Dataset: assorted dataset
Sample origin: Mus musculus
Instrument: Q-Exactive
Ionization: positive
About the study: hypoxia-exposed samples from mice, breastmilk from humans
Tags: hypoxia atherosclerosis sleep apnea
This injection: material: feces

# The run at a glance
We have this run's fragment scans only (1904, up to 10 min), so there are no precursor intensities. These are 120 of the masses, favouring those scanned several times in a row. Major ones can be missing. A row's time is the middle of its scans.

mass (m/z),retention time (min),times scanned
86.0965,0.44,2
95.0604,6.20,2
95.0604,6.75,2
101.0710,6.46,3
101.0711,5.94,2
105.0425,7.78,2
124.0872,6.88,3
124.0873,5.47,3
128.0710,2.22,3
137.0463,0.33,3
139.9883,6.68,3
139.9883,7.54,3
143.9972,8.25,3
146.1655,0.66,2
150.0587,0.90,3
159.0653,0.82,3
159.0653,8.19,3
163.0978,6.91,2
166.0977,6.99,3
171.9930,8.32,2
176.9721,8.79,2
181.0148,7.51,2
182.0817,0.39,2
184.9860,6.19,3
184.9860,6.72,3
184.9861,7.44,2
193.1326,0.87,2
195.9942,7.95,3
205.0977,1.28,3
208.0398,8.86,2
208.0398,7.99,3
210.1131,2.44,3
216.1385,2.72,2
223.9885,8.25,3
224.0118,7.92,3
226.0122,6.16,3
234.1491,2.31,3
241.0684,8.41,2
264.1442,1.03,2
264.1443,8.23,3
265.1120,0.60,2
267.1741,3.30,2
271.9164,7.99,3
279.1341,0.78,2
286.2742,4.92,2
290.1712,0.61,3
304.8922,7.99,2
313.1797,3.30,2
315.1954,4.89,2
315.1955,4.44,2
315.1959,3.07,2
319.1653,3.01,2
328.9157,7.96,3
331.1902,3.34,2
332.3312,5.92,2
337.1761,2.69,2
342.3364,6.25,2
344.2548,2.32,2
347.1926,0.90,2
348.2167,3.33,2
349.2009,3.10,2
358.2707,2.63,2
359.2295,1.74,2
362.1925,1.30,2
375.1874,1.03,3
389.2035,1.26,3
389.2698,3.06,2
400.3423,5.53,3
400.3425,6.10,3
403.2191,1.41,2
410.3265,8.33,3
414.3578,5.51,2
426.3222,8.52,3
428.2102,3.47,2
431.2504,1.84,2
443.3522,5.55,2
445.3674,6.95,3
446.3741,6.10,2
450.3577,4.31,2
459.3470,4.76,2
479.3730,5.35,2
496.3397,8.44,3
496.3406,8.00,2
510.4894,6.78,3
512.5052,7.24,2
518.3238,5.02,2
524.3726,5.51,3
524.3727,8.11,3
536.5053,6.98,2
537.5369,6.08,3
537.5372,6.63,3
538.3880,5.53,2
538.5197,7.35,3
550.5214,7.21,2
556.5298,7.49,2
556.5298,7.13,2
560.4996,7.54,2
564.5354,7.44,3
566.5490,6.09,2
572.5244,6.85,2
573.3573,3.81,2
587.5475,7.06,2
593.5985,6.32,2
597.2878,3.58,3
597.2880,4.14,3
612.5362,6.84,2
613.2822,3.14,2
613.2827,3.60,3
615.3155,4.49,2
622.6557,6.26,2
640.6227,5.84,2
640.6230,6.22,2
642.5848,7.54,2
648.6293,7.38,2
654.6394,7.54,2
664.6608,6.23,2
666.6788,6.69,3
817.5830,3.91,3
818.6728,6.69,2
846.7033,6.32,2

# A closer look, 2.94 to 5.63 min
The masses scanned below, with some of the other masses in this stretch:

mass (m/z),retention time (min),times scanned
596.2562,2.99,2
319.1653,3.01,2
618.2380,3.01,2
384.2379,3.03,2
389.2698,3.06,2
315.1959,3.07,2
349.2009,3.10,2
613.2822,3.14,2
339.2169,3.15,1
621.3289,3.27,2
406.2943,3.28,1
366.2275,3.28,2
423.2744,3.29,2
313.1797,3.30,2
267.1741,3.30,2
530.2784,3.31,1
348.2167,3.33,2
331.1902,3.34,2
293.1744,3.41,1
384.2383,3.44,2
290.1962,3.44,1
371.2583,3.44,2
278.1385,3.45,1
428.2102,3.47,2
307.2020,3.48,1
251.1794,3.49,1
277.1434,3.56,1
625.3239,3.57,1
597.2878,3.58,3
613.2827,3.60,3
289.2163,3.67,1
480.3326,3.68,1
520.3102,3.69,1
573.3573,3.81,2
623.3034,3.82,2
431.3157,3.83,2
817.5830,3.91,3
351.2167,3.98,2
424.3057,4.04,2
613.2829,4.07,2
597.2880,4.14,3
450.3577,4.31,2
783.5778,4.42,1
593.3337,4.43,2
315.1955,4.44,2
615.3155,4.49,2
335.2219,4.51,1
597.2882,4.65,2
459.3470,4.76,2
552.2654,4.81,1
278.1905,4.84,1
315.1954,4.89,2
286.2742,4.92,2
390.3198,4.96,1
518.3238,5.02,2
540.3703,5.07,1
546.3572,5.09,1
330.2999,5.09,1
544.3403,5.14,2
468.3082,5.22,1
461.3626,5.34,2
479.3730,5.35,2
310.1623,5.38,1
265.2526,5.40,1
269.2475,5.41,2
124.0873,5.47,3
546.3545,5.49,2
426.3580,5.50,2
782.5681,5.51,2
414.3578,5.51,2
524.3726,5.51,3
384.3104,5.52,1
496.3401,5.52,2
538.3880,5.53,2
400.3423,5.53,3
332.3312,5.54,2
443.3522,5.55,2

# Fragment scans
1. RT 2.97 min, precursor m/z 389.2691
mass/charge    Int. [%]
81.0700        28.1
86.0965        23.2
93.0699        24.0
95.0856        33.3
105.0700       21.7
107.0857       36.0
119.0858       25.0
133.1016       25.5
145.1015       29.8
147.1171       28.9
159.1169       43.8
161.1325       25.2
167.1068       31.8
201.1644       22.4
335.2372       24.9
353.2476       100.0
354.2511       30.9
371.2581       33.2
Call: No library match. No formula scored well. Neutral losses: H2O to 371.2581, 2 H2O to 353.2476, 3 H2O to 335.2372. By mass alone: 161.1325 C12H17+, 159.1169 C12H15+, 147.1171 C11H15+, 145.1015 C11H13+, 133.1016 C10H13+, 119.0858 C9H11+, 107.0857 C8H11+, 105.0700 C8H9+, 95.0856 C7H11+, 93.0699 C7H9+, 86.0965 C5H12N+, 81.0700 C6H9+.

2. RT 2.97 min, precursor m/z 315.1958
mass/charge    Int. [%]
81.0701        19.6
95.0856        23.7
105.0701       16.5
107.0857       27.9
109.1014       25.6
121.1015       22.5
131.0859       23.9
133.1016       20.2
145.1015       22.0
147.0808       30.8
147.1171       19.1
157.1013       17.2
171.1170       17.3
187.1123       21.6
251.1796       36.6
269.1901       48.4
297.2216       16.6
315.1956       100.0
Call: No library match. No formula scored well. Neutral losses: CH2O2 to 269.1901, CH2O2 + H2O to 251.1796. By mass alone: 171.1170 C13H15+, 157.1013 C12H13+, 147.1171 C11H15+, 145.1015 C11H13+, 133.1016 C10H13+, 131.0859 C10H11+, 121.1015 C9H13+, 109.1014 C8H13+, 107.0857 C8H11+, 105.0701 C8H9+, 95.0856 C7H11+, 81.0701 C6H9+.

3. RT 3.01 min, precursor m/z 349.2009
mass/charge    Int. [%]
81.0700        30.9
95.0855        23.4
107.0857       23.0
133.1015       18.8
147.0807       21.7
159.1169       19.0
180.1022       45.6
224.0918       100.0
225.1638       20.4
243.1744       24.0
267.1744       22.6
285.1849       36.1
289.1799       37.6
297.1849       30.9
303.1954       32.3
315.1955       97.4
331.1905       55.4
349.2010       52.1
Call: Ion formula C20H29O5+; adduct and structure open.
Annotated peaks: 81.0700 C6H9+; 95.0855 C7H11+; 107.0857 C8H11+; 133.1015 C10H13+; 147.0807 C10H11O+; 159.1169 C12H15+; 225.1638 C17H21+; 243.1744 C17H23O+; 267.1744 C19H23O+; 285.1849 C19H25O2+ (loss of CH2O2 + H2O); 289.1799 C18H25O3+ (loss of C2H4O2); 303.1954 C19H27O3+ (loss of CH2O2); 331.1905 C20H27O4+ (loss of H2O); 349.2010 C20H29O5+ (precursor)

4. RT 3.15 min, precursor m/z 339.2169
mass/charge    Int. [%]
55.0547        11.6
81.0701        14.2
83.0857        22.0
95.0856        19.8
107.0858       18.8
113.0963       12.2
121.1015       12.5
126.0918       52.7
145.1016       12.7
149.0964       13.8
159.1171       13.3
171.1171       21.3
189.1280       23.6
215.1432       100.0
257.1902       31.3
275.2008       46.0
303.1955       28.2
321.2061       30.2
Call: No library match. No formula scored well. Neutral losses: H2O to 321.2061, 2 H2O to 303.1955, CH2O2 + H2O to 275.2008. By mass alone: 159.1171 C12H15+, 149.0964 C10H13O+, 145.1016 C11H13+, 126.0918 C7H12NO+, 121.1015 C9H13+, 113.0963 C7H13O+, 107.0858 C8H11+, 95.0856 C7H11+, 83.0857 C6H11+, 81.0701 C6H9+, 55.0547 C4H7+.

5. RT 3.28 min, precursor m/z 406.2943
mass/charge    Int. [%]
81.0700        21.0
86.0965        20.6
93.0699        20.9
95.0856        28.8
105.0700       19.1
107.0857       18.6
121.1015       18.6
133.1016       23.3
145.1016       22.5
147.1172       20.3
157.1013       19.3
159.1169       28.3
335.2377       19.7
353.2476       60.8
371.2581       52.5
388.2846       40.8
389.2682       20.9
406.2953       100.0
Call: Ion formula C24H40NO4+; adduct and structure open. Likely class: Steroids and steroid derivatives. This scan alone may not settle the call.
Annotated peaks: 81.0700 C6H9+; 93.0699 C7H9+; 95.0856 C7H11+; 105.0700 C8H9+; 107.0857 C8H11+; 121.1015 C9H13+; 133.1016 C10H13+; 145.1016 C11H13+; 147.1172 C11H15+; 157.1013 C12H13+; 159.1169 C12H15+; 335.2377 C24H31O+; 353.2476 C24H33O2+ (loss of 2 H2O + NH3); 371.2581 C24H35O3+ (loss of H2O + NH3); 388.2846 C24H38NO3+ (loss of H2O); 389.2682 C24H37O4+ (loss of NH3); 406.2953 C24H40NO4+ (precursor)

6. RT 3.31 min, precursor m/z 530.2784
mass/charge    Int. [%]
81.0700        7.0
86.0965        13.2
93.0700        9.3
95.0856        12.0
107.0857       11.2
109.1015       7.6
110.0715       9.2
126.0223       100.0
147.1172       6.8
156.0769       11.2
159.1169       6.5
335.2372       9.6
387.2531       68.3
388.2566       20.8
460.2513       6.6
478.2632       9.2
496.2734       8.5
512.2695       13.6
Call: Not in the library, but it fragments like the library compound (CC(CCC(=O)NCCS(=O)(=O)O)C1CCC2C3C=CC4CC(=O)CCC4(C)C3CC(O)C12C) offset by +34.0055 = +H2O2. That gives C26H43NO8S ([M+H]+). Treat the relationship as a lead only.
Annotated peaks: 81.0700 C6H9+; 86.0965 C5H12N+; 93.0700 C7H9+; 95.0856 C7H11+; 107.0857 C8H11+; 109.1015 C8H13+; 126.0223 C2H8NO3S+; 147.1172 C11H15+; 159.1169 C12H15+; 335.2372 C24H31O+; 387.2531 C24H35O4+; 512.2695 C26H42NO7S+ (loss of H2O)

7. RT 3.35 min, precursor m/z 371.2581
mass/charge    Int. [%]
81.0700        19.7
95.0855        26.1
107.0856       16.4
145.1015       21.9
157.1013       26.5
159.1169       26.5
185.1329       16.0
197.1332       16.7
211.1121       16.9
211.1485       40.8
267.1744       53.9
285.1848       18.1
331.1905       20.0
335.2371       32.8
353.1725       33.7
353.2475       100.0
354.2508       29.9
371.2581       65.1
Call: Level 3: related to the [M+H-2H2O]+ ion of 3a,4b,7a-trihydroxy-5b-cholanoic acid, CC(CCC(=O)O)C1CCC2C3C(O)CC4C(O)C(O)CCC4(C)C3CCC12C, with -H2 (-2.0157 Da). That gives C24H35O3+. The formula is firmer than the structure.
Annotated peaks: 95.0855 C7H11+; 107.0856 C8H11+; 145.1015 C11H13+; 157.1013 C12H13+; 159.1169 C12H15+; 185.1329 C14H17+; 197.1332 C15H17+; 211.1485 C16H19+; 335.2371 C24H31O+ (loss of 2 H2O); 353.2475 C24H33O2+ (loss of H2O); 371.2581 C24H35O3+ (precursor)

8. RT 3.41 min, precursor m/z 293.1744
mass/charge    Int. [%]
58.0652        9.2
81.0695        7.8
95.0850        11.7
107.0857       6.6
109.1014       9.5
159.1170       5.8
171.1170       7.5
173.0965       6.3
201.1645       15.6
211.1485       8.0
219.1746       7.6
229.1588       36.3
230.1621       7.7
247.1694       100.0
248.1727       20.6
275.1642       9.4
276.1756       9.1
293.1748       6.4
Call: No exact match. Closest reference: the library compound, CC(C(=O)O)=C1CCC2(C)CCC(O)C(C)C2C1=O ([M+H]+ 267.1591), shifted by +26.0157 (+C2H2). That gives C17H24O4 ([M+H]+). The link is tentative.
Annotated peaks: 81.0695 C6H9+; 95.0850 C7H11+; 107.0857 C8H11+; 109.1014 C8H13+; 159.1170 C12H15+; 171.1170 C13H15+; 173.0965 C12H13O+; 201.1645 C15H21+ (loss of C2H4O4); 211.1485 C16H19+; 219.1746 C15H23O+ (loss of C2H2O3); 229.1588 C16H21O+ (loss of CH2O2 + H2O); 247.1694 C16H23O2+ (loss of CH2O2); 275.1642 C17H23O3+ (loss of H2O); 293.1748 C17H25O4+ (precursor)

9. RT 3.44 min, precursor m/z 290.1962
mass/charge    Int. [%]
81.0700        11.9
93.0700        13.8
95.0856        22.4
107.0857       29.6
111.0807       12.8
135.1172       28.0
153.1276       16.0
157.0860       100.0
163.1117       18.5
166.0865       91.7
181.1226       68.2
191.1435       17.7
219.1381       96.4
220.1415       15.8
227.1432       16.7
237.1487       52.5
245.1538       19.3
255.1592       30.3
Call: Likely formula C14H24O5 ([M+NH4]+, ion C14H28NO5+).
Annotated peaks: 81.0700 C6H9+; 93.0700 C7H9+; 95.0856 C7H11+; 107.0857 C8H11+; 111.0807 C7H11O+; 135.1172 C10H15+; 153.1276 C10H17O+; 157.0860 C8H13O3+; 163.1117 C11H15O+; 181.1226 C11H17O2+; 191.1435 C13H19O+; 219.1381 C14H19O2+; 237.1487 C14H21O3+ (loss of 2 H2O + NH3); 255.1592 C14H23O4+ (loss of H2O + NH3)

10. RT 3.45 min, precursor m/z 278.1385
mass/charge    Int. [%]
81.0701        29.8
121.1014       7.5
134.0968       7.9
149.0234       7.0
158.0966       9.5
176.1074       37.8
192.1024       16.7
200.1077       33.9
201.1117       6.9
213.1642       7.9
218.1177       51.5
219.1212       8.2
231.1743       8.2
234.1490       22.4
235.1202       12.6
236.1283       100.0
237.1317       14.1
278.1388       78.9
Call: Ion formula C15H20NO4+; adduct and structure open.
Annotated peaks: 81.0701 C6H9+; 121.1014 C9H13+; 134.0968 C9H12N+; 149.0234 C8H5O3+; 158.0966 C11H12N+; 176.1074 C11H14NO+; 192.1024 C11H14NO2+ (loss of C4H6O2); 200.1077 C13H14NO+ (loss of C2H6O3); 218.1177 C13H16NO2+ (loss of C2H4O2); 234.1490 C14H20NO2+ (loss of CO2); 235.1202 C13H17NO3+•; 236.1283 C13H18NO3+ (loss of C2H2O); 278.1388 C15H20NO4+ (precursor)

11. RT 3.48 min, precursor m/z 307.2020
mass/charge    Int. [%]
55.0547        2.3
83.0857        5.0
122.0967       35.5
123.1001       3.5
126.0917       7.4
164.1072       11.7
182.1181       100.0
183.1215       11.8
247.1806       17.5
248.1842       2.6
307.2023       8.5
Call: Ion formula probably C17H27N2O3+.
Annotated peaks: 83.0857 C6H11+; 122.0967 C8H12N+; 126.0917 C7H12NO+; 164.1072 C10H14NO+; 182.1181 C10H16NO2+; 247.1806 C15H23N2O+ (loss of C2H4O2); 307.2023 C17H27N2O3+ (precursor)

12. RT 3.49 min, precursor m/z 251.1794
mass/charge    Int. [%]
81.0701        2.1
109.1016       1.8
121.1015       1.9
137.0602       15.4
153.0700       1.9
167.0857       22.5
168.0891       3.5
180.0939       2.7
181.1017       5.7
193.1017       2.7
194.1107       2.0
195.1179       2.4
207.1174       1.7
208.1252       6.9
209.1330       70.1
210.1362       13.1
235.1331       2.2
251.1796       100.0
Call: Ion formula C19H23+; adduct and structure open.
Annotated peaks: 167.0857 C13H11+ (loss of C6H12); 181.1017 C14H13+ (loss of C5H10); 209.1330 C16H17+ (loss of C3H6); 251.1796 C19H23+ (precursor)

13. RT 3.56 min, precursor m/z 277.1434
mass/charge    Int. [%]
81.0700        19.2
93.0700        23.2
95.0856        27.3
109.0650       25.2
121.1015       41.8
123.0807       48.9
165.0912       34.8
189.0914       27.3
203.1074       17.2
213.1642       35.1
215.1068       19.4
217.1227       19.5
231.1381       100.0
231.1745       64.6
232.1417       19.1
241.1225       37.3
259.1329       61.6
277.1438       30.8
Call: Ion formula C16H21O4+; adduct and structure open.
Ranked candidates: CC1=C(C)C(=O)C(CCC2(C)CCC(=O)O2)=C(C)C1=O as [M+H]+: 0.17; Tocopheronic acid, CC1=C(C)C(=O)C(CCC(C)(O)CCC(=O)O)=C(C)C1=O as [M+H-H2O]+: 0.11; CC(=CCC1=C(C)C(=O)C(C)=C(C)C1=O)CCC(=O)O as [M+H]+: 0.09; none of these: 0.63
Annotated peaks: 81.0700 C6H9+; 93.0700 C7H9+; 95.0856 C7H11+; 109.0650 C7H9O+; 121.1015 C9H13+; 123.0807 C8H11O+; 165.0912 C10H13O2+; 189.0914 C12H13O2+ (loss of C4H8O2); 203.1074 C13H15O2+ (loss of C3H6O2); 215.1068 C14H15O2+ (loss of C2H6O2); 217.1227 C14H17O2+ (loss of C2H4O2); 231.1381 C15H19O2+ (loss of CH2O2); 241.1225 C16H17O2+ (loss of 2 H2O); 259.1329 C16H19O3+ (loss of H2O); 277.1438 C16H21O4+ (precursor)

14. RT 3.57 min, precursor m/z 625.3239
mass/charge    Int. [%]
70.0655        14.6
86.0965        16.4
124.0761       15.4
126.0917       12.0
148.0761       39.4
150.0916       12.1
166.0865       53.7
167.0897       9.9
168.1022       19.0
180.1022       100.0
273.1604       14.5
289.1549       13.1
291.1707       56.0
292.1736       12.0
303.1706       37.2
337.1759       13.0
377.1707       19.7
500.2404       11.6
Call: Likely formula C33H44N4O8 ([M+H]+, ion C33H45N4O8+). Likely class: Tetrapyrroles and derivatives.
Annotated peaks: 70.0655 C4H8N+; 86.0965 C5H12N+; 124.0761 C7H10NO+; 126.0917 C7H12NO+; 148.0761 C9H10NO+; 150.0916 C9H12NO+; 166.0865 C9H12NO2+; 168.1022 C9H14NO2+; 180.1022 C10H14NO2+; 273.1604 C16H21N2O2+; 289.1549 C16H21N2O3+; 291.1707 C16H23N2O3+; 303.1706 C17H23N2O3+; 337.1759 C17H25N2O5+; 377.1707 C19H25N2O6+; 500.2404 C26H34N3O7+

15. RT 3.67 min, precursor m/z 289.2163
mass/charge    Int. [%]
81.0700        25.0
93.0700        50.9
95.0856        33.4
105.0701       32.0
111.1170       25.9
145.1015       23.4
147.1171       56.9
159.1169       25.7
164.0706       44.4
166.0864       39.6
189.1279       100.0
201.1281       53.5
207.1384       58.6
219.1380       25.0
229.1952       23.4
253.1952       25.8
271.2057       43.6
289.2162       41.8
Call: Formula only (level 4): ion C19H29O2+; adduct uncertain.
Annotated peaks: 81.0700 C6H9+; 93.0700 C7H9+; 95.0856 C7H11+; 105.0701 C8H9+; 111.1170 C8H15+; 145.1015 C11H13+; 147.1171 C11H15+; 159.1169 C12H15+; 189.1279 C13H17O+; 201.1281 C14H17O+ (loss of C5H12O); 207.1384 C13H19O2+ (loss of C6H10); 219.1380 C14H19O2+ (loss of C5H10); 229.1952 C17H25+ (loss of C2H4O2); 253.1952 C19H25+ (loss of 2 H2O); 271.2057 C19H27O+ (loss of H2O); 289.2162 C19H29O2+ (precursor)

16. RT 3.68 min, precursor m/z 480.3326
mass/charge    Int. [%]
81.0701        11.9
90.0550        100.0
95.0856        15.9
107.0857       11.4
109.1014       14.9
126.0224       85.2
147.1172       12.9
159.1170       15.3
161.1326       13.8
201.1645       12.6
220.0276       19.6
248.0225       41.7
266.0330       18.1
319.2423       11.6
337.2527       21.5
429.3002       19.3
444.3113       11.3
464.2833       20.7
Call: Likely formula C27H45NO6 ([M+H]+, ion C27H46NO6+). Likely class: Steroids and steroid derivatives.
Annotated peaks: 81.0701 C6H9+; 90.0550 C3H8NO2+; 95.0856 C7H11+; 107.0857 C8H11+; 109.1014 C8H13+; 147.1172 C11H15+; 159.1170 C12H15+; 161.1326 C12H17+; 201.1645 C15H21+; 319.2423 C24H31+; 337.2527 C24H33O+; 444.3113 C27H42NO4+ (loss of 2 H2O)

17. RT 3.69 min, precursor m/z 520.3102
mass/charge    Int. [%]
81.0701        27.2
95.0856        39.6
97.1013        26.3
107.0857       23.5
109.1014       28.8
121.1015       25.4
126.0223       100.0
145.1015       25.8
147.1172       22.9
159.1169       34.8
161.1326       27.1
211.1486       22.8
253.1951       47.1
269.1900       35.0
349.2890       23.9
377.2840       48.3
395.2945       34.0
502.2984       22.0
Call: The ion is best explained as C29H46NO5S+.
Annotated peaks: 81.0701 C6H9+; 95.0856 C7H11+; 97.1013 C7H13+; 107.0857 C8H11+; 109.1014 C8H13+; 121.1015 C9H13+; 126.0223 C2H8NO3S+; 145.1015 C11H13+; 147.1172 C11H15+; 159.1169 C12H15+; 161.1326 C12H17+; 211.1486 C16H19+; 253.1951 C19H25+; 269.1900 C19H25O+; 349.2890 C26H37+; 377.2840 C27H37O+; 395.2945 C27H39O2+; 502.2984 C29H44NO4S+ (loss of H2O)

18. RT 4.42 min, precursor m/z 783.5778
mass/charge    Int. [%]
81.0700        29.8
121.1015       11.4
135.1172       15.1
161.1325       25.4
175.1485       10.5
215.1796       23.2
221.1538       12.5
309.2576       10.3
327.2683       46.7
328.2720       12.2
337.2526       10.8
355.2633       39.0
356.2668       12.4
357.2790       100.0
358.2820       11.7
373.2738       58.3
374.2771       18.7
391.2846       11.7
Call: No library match. No formula scored well. By mass alone: 161.1325 C12H17+, 135.1172 C10H15+, 121.1015 C9H13+, 81.0700 C6H9+.

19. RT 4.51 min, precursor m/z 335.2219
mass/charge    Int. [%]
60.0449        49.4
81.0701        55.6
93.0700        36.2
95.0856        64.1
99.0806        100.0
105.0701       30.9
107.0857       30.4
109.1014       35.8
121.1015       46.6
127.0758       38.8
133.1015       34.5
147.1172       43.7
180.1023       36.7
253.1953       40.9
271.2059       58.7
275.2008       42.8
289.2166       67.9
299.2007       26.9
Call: Likely formula C20H30O4 ([M+H]+, ion C20H31O4+).
Ranked candidates for C20H30O4 [M+H]+: Agathic acid, C=C1CCC2C(C)(C(=O)O)CCCC2(C)C1CCC(C)=CC(=O)O: 0.08; C=CC1(C)CC(O)C2(CCC3C(C)(C(=O)O)CCCC3(C)C2=O)C1: 0.08; CC1(C(=O)O)CCCC2(C)C3CCC4CC3(CCC12)CC4C(=O)O: 0.07; none of these: 0.77
Annotated peaks: 81.0701 C6H9+; 93.0700 C7H9+; 95.0856 C7H11+; 99.0806 C6H11O+; 105.0701 C8H9+; 107.0857 C8H11+; 109.1014 C8H13+; 121.1015 C9H13+; 127.0758 C7H11O2+; 133.1015 C10H13+; 147.1172 C11H15+; 253.1953 C19H25+; 271.2059 C19H27O+ (loss of CH2O2 + H2O); 275.2008 C18H27O2+ (loss of C2H4O2); 289.2166 C19H29O2+ (loss of CH2O2); 299.2007 C20H27O2+ (loss of 2 H2O)

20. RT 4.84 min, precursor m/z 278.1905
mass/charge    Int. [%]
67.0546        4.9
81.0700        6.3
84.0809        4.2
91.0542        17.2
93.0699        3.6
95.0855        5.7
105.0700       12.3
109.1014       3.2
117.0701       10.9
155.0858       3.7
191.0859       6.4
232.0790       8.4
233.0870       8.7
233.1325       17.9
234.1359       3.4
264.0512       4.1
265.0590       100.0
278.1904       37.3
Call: Ion formula probably C20H24N+. Some main peaks are unassigned, so the spectrum may be mixed.

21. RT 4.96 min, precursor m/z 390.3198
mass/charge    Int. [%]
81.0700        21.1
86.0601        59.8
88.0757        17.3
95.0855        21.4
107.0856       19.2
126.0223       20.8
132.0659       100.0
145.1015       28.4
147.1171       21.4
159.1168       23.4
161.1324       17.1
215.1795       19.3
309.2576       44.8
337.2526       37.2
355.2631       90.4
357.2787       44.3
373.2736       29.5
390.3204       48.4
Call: Likely formula C21H43NO5 ([M+H]+, ion C21H44NO5+).
Annotated peaks: 81.0700 C6H9+; 86.0601 C4H8NO+; 88.0757 C4H10NO+; 95.0855 C7H11+; 107.0856 C8H11+; 132.0659 C5H10NO3+; 145.1015 C11H13+; 147.1171 C11H15+; 159.1168 C12H15+; 161.1324 C12H17+; 390.3204 C21H44NO5+ (precursor)

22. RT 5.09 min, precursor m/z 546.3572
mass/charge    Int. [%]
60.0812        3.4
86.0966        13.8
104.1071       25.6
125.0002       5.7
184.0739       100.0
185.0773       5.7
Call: Level 3: LPC 20:3 | C28H52NO7P | [M+H]+.
Annotated peaks: 86.0966 C5H12N+; 104.1071 C5H14NO+; 125.0002 C2H6O4P+; 184.0739 C5H15NO4P+

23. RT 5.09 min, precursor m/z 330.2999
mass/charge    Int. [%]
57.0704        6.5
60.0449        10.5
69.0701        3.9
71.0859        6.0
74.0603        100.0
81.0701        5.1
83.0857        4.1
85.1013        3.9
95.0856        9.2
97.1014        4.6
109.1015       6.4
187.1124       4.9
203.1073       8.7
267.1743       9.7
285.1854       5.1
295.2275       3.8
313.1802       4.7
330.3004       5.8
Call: Ion formula C19H40NO3+; adduct and structure open.
Annotated peaks: 57.0704 C4H9+; 60.0449 C2H6NO+; 71.0859 C5H11+; 74.0603 C3H8NO+; 81.0701 C6H9+; 83.0857 C6H11+; 95.0856 C7H11+; 97.1014 C7H13+; 109.1015 C8H13+; 330.3004 C19H40NO3+ (precursor)

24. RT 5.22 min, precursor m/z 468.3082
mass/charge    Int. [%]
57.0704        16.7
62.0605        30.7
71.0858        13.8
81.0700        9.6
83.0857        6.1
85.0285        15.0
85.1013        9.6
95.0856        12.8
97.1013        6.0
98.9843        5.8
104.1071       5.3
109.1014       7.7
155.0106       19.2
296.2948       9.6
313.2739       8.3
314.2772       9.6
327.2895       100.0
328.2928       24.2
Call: Ion formula C22H47NO7P+; adduct and structure open. Likely class: Glycerophospholipids.
Annotated peaks: 57.0704 C4H9+; 62.0605 C2H8NO+; 71.0858 C5H11+; 81.0700 C6H9+; 83.0857 C6H11+; 85.0285 C4H5O2+; 85.1013 C6H13+; 95.0856 C7H11+; 97.1013 C7H13+; 98.9843 H4O4P+; 104.1071 C5H14NO+; 109.1014 C8H13+; 155.0106 C3H8O5P+; 296.2948 C19H38NO+; 313.2739 C19H37O3+; 327.2895 C20H39O3+

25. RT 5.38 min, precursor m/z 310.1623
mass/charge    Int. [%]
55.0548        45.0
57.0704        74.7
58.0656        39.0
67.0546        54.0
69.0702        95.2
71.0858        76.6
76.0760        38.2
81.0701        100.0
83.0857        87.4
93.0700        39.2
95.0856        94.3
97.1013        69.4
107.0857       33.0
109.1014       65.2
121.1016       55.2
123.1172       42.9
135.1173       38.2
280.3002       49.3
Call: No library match. Candidate ion formulas, none certain: C20H24NS+ 0.37. By mass alone: 135.1173 C10H15+, 123.1172 C9H15+, 121.1016 C9H13+, 109.1014 C8H13+, 107.0857 C8H11+, 97.1013 C7H13+, 95.0856 C7H11+, 93.0700 C7H9+, 83.0857 C6H11+, 81.0701 C6H9+, 76.0760 C3H10NO+, 71.0858 C5H11+, 69.0702 C5H9+, 67.0546 C5H7+, 58.0656 C3H8N+, 57.0704 C4H9+, 55.0548 C4H7+.

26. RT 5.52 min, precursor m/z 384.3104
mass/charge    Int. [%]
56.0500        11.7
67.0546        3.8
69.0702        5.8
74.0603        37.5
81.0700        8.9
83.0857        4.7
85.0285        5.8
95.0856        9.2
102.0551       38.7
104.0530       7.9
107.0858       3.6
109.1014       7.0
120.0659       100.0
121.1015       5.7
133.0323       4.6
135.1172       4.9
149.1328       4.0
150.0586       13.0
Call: Ion formula C22H42NO4+; adduct and structure open. Likely class: Carboxylic acids and derivatives.
Annotated peaks: 56.0500 C3H6N+; 69.0702 C5H9+; 74.0603 C3H8NO+; 81.0700 C6H9+; 83.0857 C6H11+; 85.0285 C4H5O2+; 95.0856 C7H11+; 102.0551 C4H8NO2+; 109.1014 C8H13+; 120.0659 C4H10NO3+; 121.1015 C9H13+; 135.1172 C10H15+; 149.1328 C11H17+

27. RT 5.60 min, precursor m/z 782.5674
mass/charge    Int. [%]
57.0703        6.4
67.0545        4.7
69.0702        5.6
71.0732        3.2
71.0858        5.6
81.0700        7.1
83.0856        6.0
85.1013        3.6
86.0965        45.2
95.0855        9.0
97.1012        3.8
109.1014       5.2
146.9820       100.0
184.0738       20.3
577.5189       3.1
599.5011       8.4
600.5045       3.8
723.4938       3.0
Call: Lipid PC 34:1 (C42H82NO8P, [M+Na]+); chains and positions are not fixed.
Annotated peaks: 57.0703 C4H9+; 67.0545 C5H7+; 69.0702 C5H9+; 71.0858 C5H11+; 81.0700 C6H9+; 83.0856 C6H11+; 86.0965 C5H12N+; 95.0855 C7H11+; 109.1014 C8H13+; 146.9820 C2H5NaO4P+; 599.5011 C37H68NaO4+

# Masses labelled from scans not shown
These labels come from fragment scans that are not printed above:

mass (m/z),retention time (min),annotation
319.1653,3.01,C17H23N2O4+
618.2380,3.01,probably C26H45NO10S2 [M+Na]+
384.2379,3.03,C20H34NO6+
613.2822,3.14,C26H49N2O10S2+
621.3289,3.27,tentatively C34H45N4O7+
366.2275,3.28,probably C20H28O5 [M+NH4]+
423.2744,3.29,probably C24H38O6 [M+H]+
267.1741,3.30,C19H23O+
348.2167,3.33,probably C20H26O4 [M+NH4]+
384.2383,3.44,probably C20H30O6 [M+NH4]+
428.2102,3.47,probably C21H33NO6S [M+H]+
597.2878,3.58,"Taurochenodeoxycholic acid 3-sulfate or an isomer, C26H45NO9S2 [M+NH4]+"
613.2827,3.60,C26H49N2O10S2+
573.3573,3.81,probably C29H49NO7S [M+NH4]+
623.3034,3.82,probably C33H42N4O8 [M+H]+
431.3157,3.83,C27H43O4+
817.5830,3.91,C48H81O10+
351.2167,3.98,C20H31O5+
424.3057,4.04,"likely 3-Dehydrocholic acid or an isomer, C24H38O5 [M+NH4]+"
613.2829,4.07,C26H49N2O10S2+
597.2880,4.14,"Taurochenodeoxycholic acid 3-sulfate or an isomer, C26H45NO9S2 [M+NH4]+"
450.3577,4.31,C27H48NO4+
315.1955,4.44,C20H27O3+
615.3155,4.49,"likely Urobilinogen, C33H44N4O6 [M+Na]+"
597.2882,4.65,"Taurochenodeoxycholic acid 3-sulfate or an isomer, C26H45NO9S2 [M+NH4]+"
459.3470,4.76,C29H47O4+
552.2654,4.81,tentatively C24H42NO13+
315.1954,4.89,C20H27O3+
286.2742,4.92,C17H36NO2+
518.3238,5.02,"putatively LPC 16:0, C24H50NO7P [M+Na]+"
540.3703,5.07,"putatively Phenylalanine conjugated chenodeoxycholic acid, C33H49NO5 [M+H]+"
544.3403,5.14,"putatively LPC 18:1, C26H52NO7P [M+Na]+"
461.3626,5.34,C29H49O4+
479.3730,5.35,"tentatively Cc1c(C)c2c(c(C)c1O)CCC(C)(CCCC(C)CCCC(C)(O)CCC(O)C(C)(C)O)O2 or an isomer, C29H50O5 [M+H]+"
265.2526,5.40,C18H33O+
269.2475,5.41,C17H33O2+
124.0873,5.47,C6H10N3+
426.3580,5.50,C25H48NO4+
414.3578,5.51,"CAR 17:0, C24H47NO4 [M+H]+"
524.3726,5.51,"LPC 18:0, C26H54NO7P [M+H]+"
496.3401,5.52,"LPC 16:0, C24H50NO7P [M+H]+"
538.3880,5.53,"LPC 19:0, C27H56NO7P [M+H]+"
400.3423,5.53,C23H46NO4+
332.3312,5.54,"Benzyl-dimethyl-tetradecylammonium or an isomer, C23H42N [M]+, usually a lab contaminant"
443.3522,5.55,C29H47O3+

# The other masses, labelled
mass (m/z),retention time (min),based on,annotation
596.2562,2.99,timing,probably [M+H]+ of the molecule that gives 618.2380 (C26H45NO10S2)
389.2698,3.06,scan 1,no label
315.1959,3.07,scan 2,no label
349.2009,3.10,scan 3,C20H29O5+
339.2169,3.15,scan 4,no label
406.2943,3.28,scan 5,probably C24H40NO4+
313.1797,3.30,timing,probably [M+H-2H2O]+ of the molecule that gives 366.2275 (C20H28O5)
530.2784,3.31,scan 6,probably C26H43NO8S [M+H]+
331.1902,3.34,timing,probably [M+H-H2O]+ of the molecule that gives 366.2275 (C20H28O5)
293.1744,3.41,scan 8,probably C17H24O4 [M+H]+
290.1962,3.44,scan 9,probably C14H24O5 [M+NH4]+
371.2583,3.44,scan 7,C24H35O3+
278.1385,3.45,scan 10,C15H20NO4+
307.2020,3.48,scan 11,tentatively C17H27N2O3+
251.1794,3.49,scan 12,C19H23+
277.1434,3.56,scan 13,C16H21O4+
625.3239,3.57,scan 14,probably C33H44N4O8 [M+H]+
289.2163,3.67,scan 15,C19H29O2+
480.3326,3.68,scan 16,probably C27H45NO6 [M+H]+
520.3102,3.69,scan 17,C29H46NO5S+
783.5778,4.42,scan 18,no label
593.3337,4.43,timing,probably [M+H]+ of the molecule that gives 615.3155 (likely Urobilinogen)
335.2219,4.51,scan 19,probably C20H30O4 [M+H]+
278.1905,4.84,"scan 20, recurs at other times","tentatively C20H24N+ (the spectrum may be mixed) (perhaps background, or a peak's tail)"
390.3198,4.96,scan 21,probably C21H43NO5 [M+H]+
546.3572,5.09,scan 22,"LPC 20:3, C28H52NO7P [M+H]+"
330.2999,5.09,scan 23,C19H40NO3+
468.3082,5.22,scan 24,C22H47NO7P+
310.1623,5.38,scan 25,no label
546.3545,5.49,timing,probably [M+Na]+ of the molecule that gives 524.3726 (LPC 18:0)
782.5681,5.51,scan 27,"PC 34:1, C42H82NO8P [M+Na]+"
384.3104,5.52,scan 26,C22H42NO4+

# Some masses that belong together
- At 3.01 min, 2 masses probably come from one molecule, C26H45NO10S2: 618.2380 [M+Na]+ and 596.2562 [M+H]+.
- At 3.28 min, 3 masses probably come from one molecule, C20H28O5: 366.2275 [M+NH4]+, 331.1902 [M+H-H2O]+ and 313.1797 [M+H-2H2O]+.
- At 4.49 min, 2 masses probably come from one molecule, likely Urobilinogen (C33H44N4O6): 615.3155 [M+Na]+ and 593.3337 [M+H]+.
- At 5.51 min, 2 masses probably come from one molecule, LPC 18:0 (C26H54NO7P): 524.3726 [M+H]+ and 546.3545 [M+Na]+.